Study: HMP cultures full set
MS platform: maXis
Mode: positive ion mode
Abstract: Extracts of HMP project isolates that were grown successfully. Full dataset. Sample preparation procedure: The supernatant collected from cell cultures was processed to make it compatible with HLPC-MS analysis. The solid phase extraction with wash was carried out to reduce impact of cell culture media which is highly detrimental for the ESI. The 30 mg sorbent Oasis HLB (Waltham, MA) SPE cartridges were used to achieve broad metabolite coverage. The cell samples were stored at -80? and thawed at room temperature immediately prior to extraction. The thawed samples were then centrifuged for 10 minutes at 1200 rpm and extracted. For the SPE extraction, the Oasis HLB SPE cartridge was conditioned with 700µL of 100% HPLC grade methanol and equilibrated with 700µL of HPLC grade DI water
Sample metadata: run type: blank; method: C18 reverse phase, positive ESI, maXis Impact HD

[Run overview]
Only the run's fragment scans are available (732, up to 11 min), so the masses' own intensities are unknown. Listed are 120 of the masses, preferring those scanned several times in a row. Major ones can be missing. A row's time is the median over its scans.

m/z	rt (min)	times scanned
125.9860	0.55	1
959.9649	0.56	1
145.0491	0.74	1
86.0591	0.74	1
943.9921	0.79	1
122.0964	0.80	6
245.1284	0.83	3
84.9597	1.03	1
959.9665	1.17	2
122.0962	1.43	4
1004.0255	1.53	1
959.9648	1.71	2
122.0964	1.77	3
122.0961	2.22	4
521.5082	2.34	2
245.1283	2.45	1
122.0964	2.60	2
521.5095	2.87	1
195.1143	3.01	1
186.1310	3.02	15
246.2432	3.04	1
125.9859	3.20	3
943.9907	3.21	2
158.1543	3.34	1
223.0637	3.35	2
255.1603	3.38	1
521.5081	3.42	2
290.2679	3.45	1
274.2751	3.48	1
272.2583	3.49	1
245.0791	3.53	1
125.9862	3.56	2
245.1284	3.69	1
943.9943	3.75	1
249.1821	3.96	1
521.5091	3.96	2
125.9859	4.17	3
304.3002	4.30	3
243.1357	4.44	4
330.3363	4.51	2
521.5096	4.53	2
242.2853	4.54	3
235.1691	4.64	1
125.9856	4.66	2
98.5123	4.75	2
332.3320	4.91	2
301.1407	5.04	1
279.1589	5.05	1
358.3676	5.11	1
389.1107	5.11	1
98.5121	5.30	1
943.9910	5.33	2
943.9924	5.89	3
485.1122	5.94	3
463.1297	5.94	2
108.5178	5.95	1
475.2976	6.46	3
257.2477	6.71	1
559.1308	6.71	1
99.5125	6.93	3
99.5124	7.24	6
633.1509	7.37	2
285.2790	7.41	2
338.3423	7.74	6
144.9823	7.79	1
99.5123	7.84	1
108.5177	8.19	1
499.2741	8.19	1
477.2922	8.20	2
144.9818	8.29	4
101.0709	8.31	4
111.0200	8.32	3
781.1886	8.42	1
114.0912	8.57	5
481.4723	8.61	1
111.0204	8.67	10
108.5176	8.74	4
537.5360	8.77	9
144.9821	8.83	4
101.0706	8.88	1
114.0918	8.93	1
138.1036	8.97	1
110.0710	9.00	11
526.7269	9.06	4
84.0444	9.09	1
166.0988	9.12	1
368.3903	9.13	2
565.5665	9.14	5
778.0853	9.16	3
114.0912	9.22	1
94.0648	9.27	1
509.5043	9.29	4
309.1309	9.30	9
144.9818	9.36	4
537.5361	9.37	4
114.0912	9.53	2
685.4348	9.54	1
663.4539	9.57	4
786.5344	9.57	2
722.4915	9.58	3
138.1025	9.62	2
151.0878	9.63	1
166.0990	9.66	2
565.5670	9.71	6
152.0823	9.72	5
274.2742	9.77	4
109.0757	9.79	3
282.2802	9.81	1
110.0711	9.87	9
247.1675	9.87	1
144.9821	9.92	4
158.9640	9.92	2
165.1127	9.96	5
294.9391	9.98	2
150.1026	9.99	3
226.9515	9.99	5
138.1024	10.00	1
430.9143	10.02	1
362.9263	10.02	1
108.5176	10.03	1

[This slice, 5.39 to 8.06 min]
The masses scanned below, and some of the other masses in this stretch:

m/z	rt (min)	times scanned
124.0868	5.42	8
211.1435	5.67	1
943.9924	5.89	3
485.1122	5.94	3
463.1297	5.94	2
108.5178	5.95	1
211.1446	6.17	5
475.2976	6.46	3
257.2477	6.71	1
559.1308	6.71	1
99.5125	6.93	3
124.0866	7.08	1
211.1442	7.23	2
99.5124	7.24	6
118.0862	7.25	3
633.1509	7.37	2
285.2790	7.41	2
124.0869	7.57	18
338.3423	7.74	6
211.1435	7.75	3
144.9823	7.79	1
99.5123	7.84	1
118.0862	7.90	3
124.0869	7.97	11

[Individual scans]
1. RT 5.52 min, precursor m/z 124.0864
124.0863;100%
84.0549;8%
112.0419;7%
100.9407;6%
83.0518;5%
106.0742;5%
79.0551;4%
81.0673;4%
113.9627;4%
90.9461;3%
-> Tentative composition C6H10N3+.

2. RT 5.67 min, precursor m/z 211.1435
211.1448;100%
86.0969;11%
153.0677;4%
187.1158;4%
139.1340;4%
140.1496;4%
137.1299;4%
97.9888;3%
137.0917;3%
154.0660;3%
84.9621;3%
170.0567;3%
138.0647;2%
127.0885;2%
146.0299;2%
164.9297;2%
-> Tentative composition C11H19N2O2+.

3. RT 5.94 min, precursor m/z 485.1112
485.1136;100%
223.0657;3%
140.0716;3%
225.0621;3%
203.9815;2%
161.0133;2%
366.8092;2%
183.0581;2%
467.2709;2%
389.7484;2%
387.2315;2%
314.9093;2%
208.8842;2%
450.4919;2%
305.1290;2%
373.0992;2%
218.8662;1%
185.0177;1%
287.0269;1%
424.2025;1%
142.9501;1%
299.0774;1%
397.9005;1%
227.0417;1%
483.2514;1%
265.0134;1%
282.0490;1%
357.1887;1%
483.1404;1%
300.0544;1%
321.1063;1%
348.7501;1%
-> Tentative composition C23H21F3N2NaO3S+. This ion alone may not settle the call.
Peak assignments: 140.0716: C4H11FNO3+; 282.0490: C15H8F3NNa+; 485.1136: C23H21F3N2NaO3S+ (precursor)

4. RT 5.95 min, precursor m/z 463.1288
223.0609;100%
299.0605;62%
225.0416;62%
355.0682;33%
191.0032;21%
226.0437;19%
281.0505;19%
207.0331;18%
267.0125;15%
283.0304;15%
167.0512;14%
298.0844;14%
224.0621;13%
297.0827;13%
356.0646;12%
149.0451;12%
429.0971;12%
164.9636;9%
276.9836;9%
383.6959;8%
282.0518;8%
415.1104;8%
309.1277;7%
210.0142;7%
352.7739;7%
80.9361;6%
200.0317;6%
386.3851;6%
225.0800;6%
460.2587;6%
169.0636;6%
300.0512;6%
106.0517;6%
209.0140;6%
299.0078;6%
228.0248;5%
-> Formula: undetermined. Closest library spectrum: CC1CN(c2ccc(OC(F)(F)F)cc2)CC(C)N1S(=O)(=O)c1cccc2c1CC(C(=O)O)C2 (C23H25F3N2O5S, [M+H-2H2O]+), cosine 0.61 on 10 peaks; too weak to name it.

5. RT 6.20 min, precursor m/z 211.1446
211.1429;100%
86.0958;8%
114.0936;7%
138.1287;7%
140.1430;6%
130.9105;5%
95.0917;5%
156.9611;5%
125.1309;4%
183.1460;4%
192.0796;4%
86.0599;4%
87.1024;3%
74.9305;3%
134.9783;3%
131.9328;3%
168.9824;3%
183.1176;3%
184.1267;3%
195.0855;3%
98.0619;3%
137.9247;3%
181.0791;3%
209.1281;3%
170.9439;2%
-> Tentatively Cyclo(proline-leucine), CC(C)CC1NC(=O)C2CCCN2C1=O or a related isomer (C11H18N2O2, [M+H]+).

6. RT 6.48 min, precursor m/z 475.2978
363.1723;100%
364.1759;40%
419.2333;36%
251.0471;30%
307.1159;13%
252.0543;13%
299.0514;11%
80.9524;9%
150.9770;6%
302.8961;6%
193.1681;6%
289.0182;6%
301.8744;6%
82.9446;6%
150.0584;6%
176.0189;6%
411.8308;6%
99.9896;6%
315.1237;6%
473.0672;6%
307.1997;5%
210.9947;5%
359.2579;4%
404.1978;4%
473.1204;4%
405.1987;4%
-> Tentative composition C28H44O4P+.
Structure candidates for C28H43O4P [M+H]+, most likely first: CC(C)(C)CC(C)(C)c1ccc(OP(=O)(O)Oc2ccc(C(C)(C)CC(C)(C)C)cc2)cc1 (0.38); bis(4-tert-butylphenyl) 2-ethylhexyl phosphate, CCCCC(CC)COP(=O)(Oc1ccc(C(C)(C)C)cc1)Oc1ccc(C(C)(C)C)cc1 (0.12); bis(4-octylphenyl) hydrogen phosphate, CCCCCCCCc1ccc(OP(=O)(O)Oc2ccc(CCCCCCCC)cc2)cc1 (0.04); other (0.46)
Peak assignments: 363.1723: C20H28O4P+; 419.2333: C24H36O4P+ loss of C4H8

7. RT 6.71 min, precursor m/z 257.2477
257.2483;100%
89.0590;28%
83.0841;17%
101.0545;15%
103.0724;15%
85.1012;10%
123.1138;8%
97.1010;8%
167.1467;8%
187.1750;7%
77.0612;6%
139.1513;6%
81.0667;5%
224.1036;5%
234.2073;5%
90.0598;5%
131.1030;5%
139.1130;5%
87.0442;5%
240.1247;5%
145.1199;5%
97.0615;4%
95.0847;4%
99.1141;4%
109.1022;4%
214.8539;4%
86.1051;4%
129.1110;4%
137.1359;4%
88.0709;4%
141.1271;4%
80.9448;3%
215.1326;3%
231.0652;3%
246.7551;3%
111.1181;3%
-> Ion formula C16H33O2+; adduct and structure open.

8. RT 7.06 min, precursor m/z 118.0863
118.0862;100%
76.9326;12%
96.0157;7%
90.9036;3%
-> Tentative composition C5H12NO2+.

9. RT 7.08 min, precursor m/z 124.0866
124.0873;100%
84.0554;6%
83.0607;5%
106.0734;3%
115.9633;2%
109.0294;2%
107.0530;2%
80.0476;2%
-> Ion formula C6H10N3+; adduct and structure open.

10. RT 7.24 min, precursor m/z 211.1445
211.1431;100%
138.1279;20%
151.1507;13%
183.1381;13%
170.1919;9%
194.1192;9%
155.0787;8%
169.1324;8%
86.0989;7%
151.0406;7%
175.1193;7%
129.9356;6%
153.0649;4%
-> Tentative composition C11H19N2O2+.

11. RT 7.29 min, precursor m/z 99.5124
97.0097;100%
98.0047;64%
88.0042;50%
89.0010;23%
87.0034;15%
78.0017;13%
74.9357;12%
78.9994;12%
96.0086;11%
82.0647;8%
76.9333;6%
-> Formula: undetermined. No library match.

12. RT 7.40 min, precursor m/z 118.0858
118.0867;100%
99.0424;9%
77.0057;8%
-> Tentative composition C5H12NO2+. This scan alone may not settle the call.

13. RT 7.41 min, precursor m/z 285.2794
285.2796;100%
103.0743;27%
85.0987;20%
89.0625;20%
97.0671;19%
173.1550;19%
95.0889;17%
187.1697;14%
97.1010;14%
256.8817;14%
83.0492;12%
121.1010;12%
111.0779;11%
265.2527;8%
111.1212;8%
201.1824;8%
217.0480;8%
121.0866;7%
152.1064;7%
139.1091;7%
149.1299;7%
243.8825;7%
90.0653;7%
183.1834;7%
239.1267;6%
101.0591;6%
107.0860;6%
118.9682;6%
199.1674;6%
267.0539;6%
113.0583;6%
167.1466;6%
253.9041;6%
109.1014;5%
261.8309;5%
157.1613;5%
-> Ion formula C18H37O2+; adduct and structure open.

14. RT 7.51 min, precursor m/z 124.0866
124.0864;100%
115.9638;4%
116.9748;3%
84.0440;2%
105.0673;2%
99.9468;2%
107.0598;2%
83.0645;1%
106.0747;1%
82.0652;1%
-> Ion C6H10N3+, likely [M+H]+ of C6H9N3; structure open.

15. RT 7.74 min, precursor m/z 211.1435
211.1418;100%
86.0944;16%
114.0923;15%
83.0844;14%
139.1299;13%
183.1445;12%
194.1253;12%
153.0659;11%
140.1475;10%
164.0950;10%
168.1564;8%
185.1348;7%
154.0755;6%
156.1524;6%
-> Ion formula C11H19N2O2+; adduct and structure open.

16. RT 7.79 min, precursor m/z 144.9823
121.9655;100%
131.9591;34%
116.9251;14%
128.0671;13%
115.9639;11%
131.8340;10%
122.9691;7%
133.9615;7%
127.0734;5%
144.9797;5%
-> Tentative composition C5H2N2NaS+. This scan alone may not settle the call. Much of the strong signal is not assigned to this ion.

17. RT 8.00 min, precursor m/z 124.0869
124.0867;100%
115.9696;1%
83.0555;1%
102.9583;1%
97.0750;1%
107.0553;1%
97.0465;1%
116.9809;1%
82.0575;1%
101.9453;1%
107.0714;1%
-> Tentative composition C6H10N3+.

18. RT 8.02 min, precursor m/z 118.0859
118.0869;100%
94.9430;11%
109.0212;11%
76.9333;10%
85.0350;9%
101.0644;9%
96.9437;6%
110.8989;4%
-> Tentative composition C5H12NO2+.

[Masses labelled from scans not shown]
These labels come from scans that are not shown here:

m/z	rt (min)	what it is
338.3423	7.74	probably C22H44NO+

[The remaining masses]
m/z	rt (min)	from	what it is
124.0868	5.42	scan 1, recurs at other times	tentatively C6H10N3+ (perhaps background, or a peak's tail)
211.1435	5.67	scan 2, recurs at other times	tentatively C11H19N2O2+ (perhaps background, or a peak's tail)
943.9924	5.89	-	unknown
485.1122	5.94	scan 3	tentatively C23H21F3N2NaO3S+
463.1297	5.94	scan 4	unknown
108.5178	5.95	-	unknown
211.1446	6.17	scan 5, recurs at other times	tentatively Cyclo(proline-leucine) or an isomer, C11H18N2O2 [M+H]+ (perhaps background, or a peak's tail)
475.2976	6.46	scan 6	tentatively C28H44O4P+
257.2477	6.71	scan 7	probably C16H33O2+
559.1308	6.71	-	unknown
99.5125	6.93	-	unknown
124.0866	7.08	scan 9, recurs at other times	probably C6H10N3+ (perhaps background, or a peak's tail)
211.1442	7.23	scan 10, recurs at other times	tentatively C11H19N2O2+ (perhaps background, or a peak's tail)
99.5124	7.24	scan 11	unknown
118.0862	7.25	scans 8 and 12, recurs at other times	tentatively C5H12NO2+ (perhaps background, or a peak's tail)
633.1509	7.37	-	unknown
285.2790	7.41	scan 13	probably C18H37O2+
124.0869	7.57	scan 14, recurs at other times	probably C6H9N3 [M+H]+ (perhaps background, or a peak's tail)
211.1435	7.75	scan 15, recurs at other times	probably C11H19N2O2+ (perhaps background, or a peak's tail)
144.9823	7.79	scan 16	tentatively C5H2N2NaS+ (the spectrum may be mixed)
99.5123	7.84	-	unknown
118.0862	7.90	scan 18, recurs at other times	tentatively C5H12NO2+ (perhaps background, or a peak's tail)
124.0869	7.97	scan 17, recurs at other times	tentatively C6H10N3+ (perhaps background, or a peak's tail)